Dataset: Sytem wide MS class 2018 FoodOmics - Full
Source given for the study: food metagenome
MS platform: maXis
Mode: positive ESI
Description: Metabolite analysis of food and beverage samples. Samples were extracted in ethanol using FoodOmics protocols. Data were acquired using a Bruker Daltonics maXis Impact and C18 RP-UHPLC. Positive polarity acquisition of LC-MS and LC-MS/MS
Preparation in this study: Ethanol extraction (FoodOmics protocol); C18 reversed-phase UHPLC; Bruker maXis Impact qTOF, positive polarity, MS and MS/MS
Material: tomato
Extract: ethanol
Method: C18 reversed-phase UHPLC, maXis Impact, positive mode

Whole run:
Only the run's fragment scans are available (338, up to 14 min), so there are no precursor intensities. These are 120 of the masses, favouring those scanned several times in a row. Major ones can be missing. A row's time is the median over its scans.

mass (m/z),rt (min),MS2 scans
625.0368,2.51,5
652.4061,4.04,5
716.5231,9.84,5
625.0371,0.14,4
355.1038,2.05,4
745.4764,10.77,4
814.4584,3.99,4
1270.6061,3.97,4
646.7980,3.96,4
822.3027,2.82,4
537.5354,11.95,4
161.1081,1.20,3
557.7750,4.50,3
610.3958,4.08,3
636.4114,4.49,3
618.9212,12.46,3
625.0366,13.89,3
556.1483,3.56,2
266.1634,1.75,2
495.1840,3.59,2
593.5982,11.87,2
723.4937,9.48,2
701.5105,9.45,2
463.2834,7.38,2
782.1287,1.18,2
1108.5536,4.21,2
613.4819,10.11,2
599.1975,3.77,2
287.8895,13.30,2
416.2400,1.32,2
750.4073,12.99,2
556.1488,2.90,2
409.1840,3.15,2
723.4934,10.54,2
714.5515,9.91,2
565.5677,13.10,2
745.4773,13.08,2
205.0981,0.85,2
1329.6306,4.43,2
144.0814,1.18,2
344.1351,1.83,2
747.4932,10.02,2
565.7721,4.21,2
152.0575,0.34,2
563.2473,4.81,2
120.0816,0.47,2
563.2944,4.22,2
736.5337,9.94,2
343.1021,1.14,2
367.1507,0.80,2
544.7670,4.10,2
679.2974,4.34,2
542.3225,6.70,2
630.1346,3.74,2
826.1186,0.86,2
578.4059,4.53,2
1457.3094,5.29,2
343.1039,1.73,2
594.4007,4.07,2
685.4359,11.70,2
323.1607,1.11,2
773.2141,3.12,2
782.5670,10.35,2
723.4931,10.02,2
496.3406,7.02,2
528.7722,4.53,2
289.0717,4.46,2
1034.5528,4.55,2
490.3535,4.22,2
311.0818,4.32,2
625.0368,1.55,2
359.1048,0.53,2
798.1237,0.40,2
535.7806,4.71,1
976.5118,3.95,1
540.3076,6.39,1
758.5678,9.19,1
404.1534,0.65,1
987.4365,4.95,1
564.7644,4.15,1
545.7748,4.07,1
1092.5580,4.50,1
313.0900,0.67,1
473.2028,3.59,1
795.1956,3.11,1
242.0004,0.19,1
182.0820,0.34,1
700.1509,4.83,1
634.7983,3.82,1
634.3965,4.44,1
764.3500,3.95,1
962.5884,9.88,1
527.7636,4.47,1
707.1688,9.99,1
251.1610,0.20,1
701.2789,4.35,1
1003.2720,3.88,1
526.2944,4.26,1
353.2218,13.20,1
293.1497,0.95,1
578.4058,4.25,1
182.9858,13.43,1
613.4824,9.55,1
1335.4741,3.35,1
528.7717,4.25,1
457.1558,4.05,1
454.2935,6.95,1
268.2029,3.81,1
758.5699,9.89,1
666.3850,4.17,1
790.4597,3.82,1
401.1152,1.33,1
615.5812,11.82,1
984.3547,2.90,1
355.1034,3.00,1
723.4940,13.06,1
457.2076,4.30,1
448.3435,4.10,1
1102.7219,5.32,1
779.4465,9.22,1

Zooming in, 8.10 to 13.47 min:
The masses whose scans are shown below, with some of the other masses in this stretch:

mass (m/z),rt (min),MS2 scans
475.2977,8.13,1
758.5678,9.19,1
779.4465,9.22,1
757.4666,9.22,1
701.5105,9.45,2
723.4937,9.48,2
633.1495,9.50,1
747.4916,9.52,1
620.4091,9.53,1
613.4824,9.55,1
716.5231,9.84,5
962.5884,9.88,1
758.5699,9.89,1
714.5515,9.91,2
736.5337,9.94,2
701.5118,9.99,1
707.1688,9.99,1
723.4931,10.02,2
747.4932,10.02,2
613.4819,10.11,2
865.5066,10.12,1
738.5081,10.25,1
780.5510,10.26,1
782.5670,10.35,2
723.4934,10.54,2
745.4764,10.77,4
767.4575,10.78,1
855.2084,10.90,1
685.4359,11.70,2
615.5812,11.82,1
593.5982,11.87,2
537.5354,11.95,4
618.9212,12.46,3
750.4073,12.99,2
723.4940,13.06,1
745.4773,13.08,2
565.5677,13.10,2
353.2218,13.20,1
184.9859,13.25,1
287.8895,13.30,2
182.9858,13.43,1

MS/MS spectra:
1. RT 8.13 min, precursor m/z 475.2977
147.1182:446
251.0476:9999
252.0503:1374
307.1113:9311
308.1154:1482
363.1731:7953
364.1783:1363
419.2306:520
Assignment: C28H44O4P+; most likely C28H43O4P as [M+H]+. No structure assigned. Estimated probability 0.90. Class: Organic phosphoric acids and derivatives.
Peak assignments:
  363.1731 C20H28O4P+
  307.1113 C16H20O4P+
  251.0476 C12H12O4P+
  147.1182 C11H15+

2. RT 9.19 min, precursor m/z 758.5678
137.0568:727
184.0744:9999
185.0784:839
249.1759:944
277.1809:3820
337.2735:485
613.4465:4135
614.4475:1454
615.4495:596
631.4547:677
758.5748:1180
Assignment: Level 3: PC 34:2 | C42H80NO8P | [M+H]+.
Peak assignments:
  758.5748 C42H81NO8P+ (precursor)
  613.4465 C34H64NO6P+•
  337.2735 C21H37O3+
  277.1809 C17H25O3+
  184.0744 C5H15NO4P+

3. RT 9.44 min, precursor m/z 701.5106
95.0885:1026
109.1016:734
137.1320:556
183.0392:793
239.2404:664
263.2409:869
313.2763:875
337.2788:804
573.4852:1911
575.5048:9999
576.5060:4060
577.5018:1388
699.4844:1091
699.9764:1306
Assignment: Tentatively 1-palmitoyl-2-linoleoyl-glycero-3-phosphoethanol, CCCCCC=CCC=CCCCCCCCC(=O)OC(COC(=O)CCCCCCCCCCCCCCC)COP(=O)(O)OCC or a related isomer (C39H73O8P, [M+H]+). Estimated probability 0.54. Class: Glycerophospholipids.
Peak assignments:
  577.5018 C33H70O5P+
  575.5048 C37H67O4+
  313.2763 C19H37O3+
  137.1320 C10H17+
  109.1016 C8H13+

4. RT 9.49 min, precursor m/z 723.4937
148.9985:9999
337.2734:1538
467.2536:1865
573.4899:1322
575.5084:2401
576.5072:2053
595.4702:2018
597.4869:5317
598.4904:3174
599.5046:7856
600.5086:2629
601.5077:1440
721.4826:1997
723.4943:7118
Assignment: Appears at about the same time as scan 3, and together they fit one molecule, C39H73O8P, as [M+H]+ there and [M+Na]+ here. From this scan alone: Tentatively CCCCCC=CCC=CCCCCCCCC(=O)OCC(COP(=O)(O)OCC)OC(=O)CCCCCCCCCCCCCCC or a related isomer (C39H73O8P, [M+Na]+). Estimated probability 0.52. Class: Glycerophospholipids. This scan alone may not settle the call.
Peak assignments:
  723.4943 C39H73NaO8P+ (precursor)
  599.5046 C37H68NaO4+
  575.5084 C37H67O4+
  467.2536 C23H41NaO6P+
  148.9985 C2H7NaO4P+

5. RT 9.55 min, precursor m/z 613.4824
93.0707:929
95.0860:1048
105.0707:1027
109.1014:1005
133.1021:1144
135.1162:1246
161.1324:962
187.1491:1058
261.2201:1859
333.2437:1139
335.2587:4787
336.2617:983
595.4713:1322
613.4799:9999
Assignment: Neutral losses: H2O to 595.4713. Candidate ion formulas, none certain: C34H65N2O7+, score 0.67. Top candidate: [M+H]+ of C34H64N2O7. If C34H65N2O7+: peaks explained: 595.4713 C34H63N2O6+, 335.2587 C21H35O3+, 333.2437 C21H33O3+, 261.2201 C13H29N2O3+, 187.1491 C14H19+, 161.1324 C12H17+, 133.1021 C10H13+, 109.1014 C8H13+, 105.0707 C8H9+, 95.0860 C7H11+, 93.0707 C7H9+. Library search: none.

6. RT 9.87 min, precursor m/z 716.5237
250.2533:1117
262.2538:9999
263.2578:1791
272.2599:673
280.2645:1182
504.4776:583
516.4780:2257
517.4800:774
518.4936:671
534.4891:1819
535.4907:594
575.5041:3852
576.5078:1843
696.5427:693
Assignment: PE 34:2, C39H74NO8P, [M+H]+; phosphatidylethanolamine by its class-specific fragments. Sum composition; the individual chains are not resolved.
Peak assignments:
  575.5041 C37H67O4+
  534.4891 C34H64NO3+
  518.4936 C34H64NO2+
  516.4780 C34H62NO2+
  504.4776 C33H62NO2+
  280.2645 C18H34NO+
  272.2599 C16H34NO2+
  262.2538 C18H32N+
  250.2533 C17H32N+

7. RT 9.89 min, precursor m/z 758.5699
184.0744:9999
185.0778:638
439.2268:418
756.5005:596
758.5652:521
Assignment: Level 3: PC 34:2 | C42H80NO8P | [M+H]+.
Peak assignments:
  758.5652 C42H81NO8P+ (precursor)
  184.0744 C5H15NO4P+

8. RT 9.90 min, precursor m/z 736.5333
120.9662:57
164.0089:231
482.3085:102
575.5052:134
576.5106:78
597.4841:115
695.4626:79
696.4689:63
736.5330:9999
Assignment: A weak lead: HexCer 34:2;O3, C40H75NO9, [M+Na]+. This ion alone may not settle the call. Estimated probability 0.83.
Peak assignments:
  736.5330 C40H75NNaO9+ (precursor)
  597.4841 C37H66NaO4+
  482.3085 C24H45NNaO7+
  164.0089 C6H5NaO4+•

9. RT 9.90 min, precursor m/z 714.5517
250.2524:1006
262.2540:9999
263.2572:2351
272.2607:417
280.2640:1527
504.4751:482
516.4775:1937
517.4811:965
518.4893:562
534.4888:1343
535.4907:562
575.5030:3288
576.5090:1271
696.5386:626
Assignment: Comes out with scan 8, and the two masses fit one molecule, C40H75NO9, as [M+Na]+ there and [M+H]+ here. A weak lead: HexCer 34:2;O3, C40H75NO9, [M+H]+. Estimated probability 0.54.
Peak assignments:
  575.5030 C37H67O4+
  534.4888 C34H64NO3+
  280.2640 C18H34NO+
  272.2607 C16H34NO2+
  262.2540 C18H32N+
  250.2524 C17H32N+

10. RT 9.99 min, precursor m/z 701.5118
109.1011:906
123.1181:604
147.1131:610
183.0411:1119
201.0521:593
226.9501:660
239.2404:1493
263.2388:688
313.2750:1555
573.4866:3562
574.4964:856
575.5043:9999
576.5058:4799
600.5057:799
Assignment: Tentatively 1-palmitoyl-2-linoleoyl-glycero-3-phosphoethanol, CCCCCC=CCC=CCCCCCCCC(=O)OC(COC(=O)CCCCCCCCCCCCCCC)COP(=O)(O)OCC or a related isomer (C39H73O8P, [M+H]+). Estimated probability 0.55. Class: Glycerophospholipids.
Peak assignments:
  575.5043 C37H67O4+
  573.4866 C37H65O4+
  313.2750 C19H37O3+
  263.2388 C18H31O+
  201.0521 C5H14O6P+
  123.1181 C9H15+
  109.1011 C8H13+

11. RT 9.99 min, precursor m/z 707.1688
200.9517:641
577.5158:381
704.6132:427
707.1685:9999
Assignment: Reads as siloxane background ion. This scan alone may not settle the call. Estimated probability 0.93.

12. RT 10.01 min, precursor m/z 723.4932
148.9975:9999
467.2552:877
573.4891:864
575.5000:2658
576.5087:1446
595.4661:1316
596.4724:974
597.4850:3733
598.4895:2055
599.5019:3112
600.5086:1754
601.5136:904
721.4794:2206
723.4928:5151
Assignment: Appears at about the same time as scan 10, and together they fit one molecule, C39H73O8P, as [M+H]+ there and [M+Na]+ here. Without that clue: Tentatively CCCCCC=CCC=CCCCCCCCC(=O)OCC(COP(=O)(O)OCC)OC(=O)CCCCCCCCCCCCCCC or a related isomer (C39H73O8P, [M+Na]+). Estimated probability 0.52. Class: Glycerophospholipids.
Peak assignments:
  723.4928 C39H73NaO8P+ (precursor)
  599.5019 C37H68NaO4+
  467.2552 C23H41NaO6P+
  148.9975 C2H7NaO4P+

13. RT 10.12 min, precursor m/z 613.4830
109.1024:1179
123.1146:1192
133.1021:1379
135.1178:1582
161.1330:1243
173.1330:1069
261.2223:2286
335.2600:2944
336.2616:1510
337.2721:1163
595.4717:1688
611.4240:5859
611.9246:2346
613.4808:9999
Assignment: Composition C39H65O5+; not identified further. Estimated probability 0.99.
Peak assignments:
  613.4808 C39H65O5+ (precursor)
  595.4717 C39H63O4+
  335.2600 C21H35O3+
  261.2223 C18H29O+
  173.1330 C13H17+
  161.1330 C12H17+
  135.1178 C10H15+
  133.1021 C10H13+
  109.1024 C8H13+

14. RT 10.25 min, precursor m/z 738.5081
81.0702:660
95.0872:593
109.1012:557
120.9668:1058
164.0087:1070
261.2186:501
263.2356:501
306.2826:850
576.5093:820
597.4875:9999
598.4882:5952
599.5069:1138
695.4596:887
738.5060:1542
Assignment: Fragments are those of a phosphatidylethanolamine. Mass fits PE 36:5, C41H72NO8P, as [M+H]+.
Peak assignments:
  738.5060 C41H73NO8P+ (precursor)
  599.5069 C39H67O4+
  598.4882 C38H64NO4+
  306.2826 C20H36NO+
  109.1012 C8H13+
  81.0702 C6H9+

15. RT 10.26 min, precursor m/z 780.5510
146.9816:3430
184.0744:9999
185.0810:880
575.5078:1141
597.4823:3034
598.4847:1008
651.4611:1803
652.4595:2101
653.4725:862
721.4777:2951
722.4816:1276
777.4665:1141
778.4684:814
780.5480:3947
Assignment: Tentative composition C42H80NNaO8P+. Estimated probability 0.62. Class: Glycerophospholipids.
Peak assignments:
  780.5480 C42H80NNaO8P+ (precursor)
  721.4777 C39H71NaO8P+
  185.0810 C9H13O4+
  146.9816 C2H5NaO4P+

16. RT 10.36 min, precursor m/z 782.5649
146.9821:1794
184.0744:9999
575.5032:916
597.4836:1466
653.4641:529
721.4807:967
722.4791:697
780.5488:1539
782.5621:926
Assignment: Tentative composition C42H80NNaO8P+. The selected precursor is its M+2 isotope peak. Estimated probability 0.52.

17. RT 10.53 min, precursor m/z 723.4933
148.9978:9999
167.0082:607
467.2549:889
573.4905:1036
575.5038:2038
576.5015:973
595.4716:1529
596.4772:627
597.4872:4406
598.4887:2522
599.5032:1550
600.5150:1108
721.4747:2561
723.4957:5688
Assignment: Tentatively CCCCCC=CCC=CCCCCCCCC(=O)OCC(COP(=O)(O)OCC)OC(=O)CCCCCCCCCCCCCCC or a related isomer (C39H73O8P, [M+Na]+). Estimated probability 0.52. Class: Glycerophospholipids.
Peak assignments:
  723.4957 C39H73NaO8P+ (precursor)
  599.5032 C37H68NaO4+
  467.2549 C23H41NaO6P+
  167.0082 C2H9NaO5P+
  148.9978 C2H7NaO4P+

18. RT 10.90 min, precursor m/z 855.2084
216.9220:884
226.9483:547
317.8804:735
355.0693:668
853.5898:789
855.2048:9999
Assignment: Reads as siloxane background ion. This scan alone may not settle the call. Estimated probability 0.93.

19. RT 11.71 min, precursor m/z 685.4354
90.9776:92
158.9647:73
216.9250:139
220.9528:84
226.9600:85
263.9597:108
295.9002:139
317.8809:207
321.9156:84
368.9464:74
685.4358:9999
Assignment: Composition C42H63NaO4P+; not identified further. This ion alone may not settle the call.

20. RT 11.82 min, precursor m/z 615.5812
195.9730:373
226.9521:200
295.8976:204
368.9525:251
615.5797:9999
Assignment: Reads as inorganic or metal-containing ion. This scan alone may not settle the call. Estimated probability 0.78.

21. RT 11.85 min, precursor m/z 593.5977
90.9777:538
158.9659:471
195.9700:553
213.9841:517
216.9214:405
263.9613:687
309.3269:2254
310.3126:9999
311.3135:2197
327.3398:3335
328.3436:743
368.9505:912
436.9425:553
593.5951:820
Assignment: Tentatively CCCCCCCCCCCCCCCCCC(=O)NCCNC(=O)CCCCCCCCCCCCCCCCC or a related isomer (C38H76N2O2, [M+H]+). This scan alone may not settle the call. Estimated probability 0.70.
Peak assignments:
  593.5951 C38H77N2O2+ (precursor)
  327.3398 C20H43N2O+
  310.3126 C20H40NO+
  309.3269 C20H41N2+

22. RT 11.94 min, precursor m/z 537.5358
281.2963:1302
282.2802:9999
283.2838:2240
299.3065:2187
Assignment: Tentatively N-[2-(hexadecanoylamino)ethyl]hexadecanamide, CCCCCCCCCCCCCCCC(=O)NCCNC(=O)CCCCCCCCCCCCCCC or a related isomer (C34H68N2O2, [M+H]+). Estimated probability 0.68.
Peak assignments:
  299.3065 C18H39N2O+
  282.2802 C18H36NO+
  281.2963 C18H37N2+

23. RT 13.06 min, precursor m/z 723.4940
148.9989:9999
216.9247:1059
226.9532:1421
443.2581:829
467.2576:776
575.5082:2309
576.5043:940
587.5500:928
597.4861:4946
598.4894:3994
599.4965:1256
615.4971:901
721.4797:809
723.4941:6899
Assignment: Tentatively CCCCCC=CCC=CCCCCCCCC(=O)OCC(COP(=O)(O)OCC)OC(=O)CCCCCCCCCCCCCCC or a related isomer (C39H73O8P, [M+Na]+). Estimated probability 0.53. Class: Glycerophospholipids.
Peak assignments:
  723.4941 C39H73NaO8P+ (precursor)
  575.5082 C37H67O4+
  467.2576 C23H41NaO6P+
  148.9989 C2H7NaO4P+

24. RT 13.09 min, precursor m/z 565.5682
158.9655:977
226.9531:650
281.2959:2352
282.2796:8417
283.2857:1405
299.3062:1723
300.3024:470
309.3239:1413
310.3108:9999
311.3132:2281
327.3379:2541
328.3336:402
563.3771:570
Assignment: Tentatively N-[2-(hexadecanoylamino)ethyl]octadecanamide, CCCCCCCCCCCCCCCCCC(=O)NCCNC(=O)CCCCCCCCCCCCCCC or a related isomer (C36H72N2O2, [M+H]+). Estimated probability 0.63. Class: Fatty Acyls.
Peak assignments:
  327.3379 C20H43N2O+
  310.3108 C20H40NO+
  299.3062 C18H39N2O+
  282.2796 C18H36NO+
  281.2959 C18H37N2+

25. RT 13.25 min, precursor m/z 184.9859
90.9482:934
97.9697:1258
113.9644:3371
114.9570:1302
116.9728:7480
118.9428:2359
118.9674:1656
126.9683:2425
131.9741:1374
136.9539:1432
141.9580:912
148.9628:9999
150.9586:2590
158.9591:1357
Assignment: Reads as inorganic or metal-containing ion. Estimated probability 0.80.

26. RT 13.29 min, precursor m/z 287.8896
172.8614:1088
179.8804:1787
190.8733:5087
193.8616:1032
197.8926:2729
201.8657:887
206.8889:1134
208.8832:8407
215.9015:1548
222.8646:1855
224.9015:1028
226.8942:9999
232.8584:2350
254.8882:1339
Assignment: Reads as inorganic or metal-containing ion. Estimated probability 0.80.

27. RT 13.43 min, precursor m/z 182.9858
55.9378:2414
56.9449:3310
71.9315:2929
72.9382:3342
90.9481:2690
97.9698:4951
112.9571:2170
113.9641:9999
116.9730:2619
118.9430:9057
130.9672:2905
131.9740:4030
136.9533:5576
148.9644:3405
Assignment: Reads as inorganic or metal-containing ion. Estimated probability 0.80.

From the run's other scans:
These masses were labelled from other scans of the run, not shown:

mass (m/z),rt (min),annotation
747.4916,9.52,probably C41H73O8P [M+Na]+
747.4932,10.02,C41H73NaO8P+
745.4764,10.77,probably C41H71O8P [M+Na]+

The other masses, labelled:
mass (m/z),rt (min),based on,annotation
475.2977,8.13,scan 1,probably C28H43O4P [M+H]+
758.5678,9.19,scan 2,"PC 34:2, C42H80NO8P [M+H]+"
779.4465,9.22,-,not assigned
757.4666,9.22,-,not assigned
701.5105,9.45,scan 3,"tentatively 1-palmitoyl-2-linoleoyl-glycero-3-phosphoethanol or an isomer, C39H73O8P [M+H]+"
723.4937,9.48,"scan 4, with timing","tentatively CCCCCC=CCC=CCCCCCCCC(=O)OCC(COP(=O)(O)OCC)OC(=O)CCCCCCCCCCCCCCC or an isomer, C39H73O8P [M+Na]+, though it may just be [M+Na]+ of the molecule that gives 701.5105 (C39H73O8P)"
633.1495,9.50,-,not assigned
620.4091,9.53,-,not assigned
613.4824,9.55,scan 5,not assigned
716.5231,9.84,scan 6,"PE 34:2, C39H74NO8P [M+H]+"
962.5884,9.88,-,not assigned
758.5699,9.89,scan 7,"PC 34:2, C42H80NO8P [M+H]+"
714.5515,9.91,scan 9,"tentatively HexCer 34:2;O3, C40H75NO9 [M+H]+"
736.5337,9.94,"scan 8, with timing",probably [M+Na]+ of the molecule that gives 714.5515 (tentatively HexCer 34:2;O3)
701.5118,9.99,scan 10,"tentatively 1-palmitoyl-2-linoleoyl-glycero-3-phosphoethanol or an isomer, C39H73O8P [M+H]+"
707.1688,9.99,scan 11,probably a siloxane background ion
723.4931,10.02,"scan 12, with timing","tentatively CCCCCC=CCC=CCCCCCCCC(=O)OCC(COP(=O)(O)OCC)OC(=O)CCCCCCCCCCCCCCC or an isomer, C39H73O8P [M+Na]+, though it may just be [M+Na]+ of the molecule that gives 701.5118 (C39H73O8P)"
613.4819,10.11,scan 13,C39H65O5+
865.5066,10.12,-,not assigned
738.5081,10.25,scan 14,"PE 36:5, C41H72NO8P [M+H]+"
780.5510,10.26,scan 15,tentatively C42H80NNaO8P+
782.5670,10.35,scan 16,perhaps an isotope peak of C42H80NNaO8P+
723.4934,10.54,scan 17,"tentatively CCCCCC=CCC=CCCCCCCCC(=O)OCC(COP(=O)(O)OCC)OC(=O)CCCCCCCCCCCCCCC or an isomer, C39H73O8P [M+Na]+"
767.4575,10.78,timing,probably [M+2Na-H]+ of the molecule that gives 745.4764 (C41H71O8P)
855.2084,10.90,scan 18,probably a siloxane background ion
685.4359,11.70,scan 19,probably C42H63NaO4P+
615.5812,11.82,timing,"probably [M+Na]+ of the molecule that gives 593.5982 (C38H76N2O2), usually a lab contaminant"
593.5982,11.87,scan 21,"tentatively CCCCCCCCCCCCCCCCCC(=O)NCCNC(=O)CCCCCCCCCCCCCCCCC or an isomer, C38H76N2O2 [M+H]+, usually a lab contaminant"
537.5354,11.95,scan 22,"tentatively N-[2-(hexadecanoylamino)ethyl]hexadecanamide or an isomer, C34H68N2O2 [M+H]+, usually a lab contaminant"
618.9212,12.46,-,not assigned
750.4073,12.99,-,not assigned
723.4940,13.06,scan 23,"tentatively CCCCCC=CCC=CCCCCCCCC(=O)OCC(COP(=O)(O)OCC)OC(=O)CCCCCCCCCCCCCCC or an isomer, C39H73O8P [M+Na]+"
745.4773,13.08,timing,probably [M+2Na-H]+ of the molecule that gives 723.4940 (C39H73O8P)
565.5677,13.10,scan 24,"tentatively N-[2-(hexadecanoylamino)ethyl]octadecanamide or an isomer, C36H72N2O2 [M+H]+, usually a lab contaminant"
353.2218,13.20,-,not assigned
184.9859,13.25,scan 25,probably an inorganic or metal-containing ion
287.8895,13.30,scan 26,probably an inorganic or metal-containing ion
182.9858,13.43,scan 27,probably an inorganic or metal-containing ion

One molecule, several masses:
- At 9.91 min, 2 masses probably come from one molecule, tentatively HexCer 34:2;O3 (C40H75NO9): 714.5515 [M+H]+ and 736.5337 [M+Na]+.
- At 10.77 min, 2 masses probably come from one molecule, C41H71O8P: 745.4764 [M+Na]+ and 767.4575 [M+2Na-H]+.
- At 11.87 min, 2 masses probably come from one molecule, tentatively CCCCCCCCCCCCCCCCCC(=O)NCCNC(=O)CCCCCCCCCCCCCCCCC or an isomer (C38H76N2O2), usually a lab contaminant: 593.5982 [M+H]+ and 615.5812 [M+Na]+.
- At 13.06 min, 2 masses probably come from one molecule, tentatively CCCCCC=CCC=CCCCCCCCC(=O)OCC(COP(=O)(O)OCC)OC(=O)CCCCCCCCCCCCCCC or an isomer (C39H73O8P): 723.4940 [M+Na]+ and 745.4773 [M+2Na-H]+.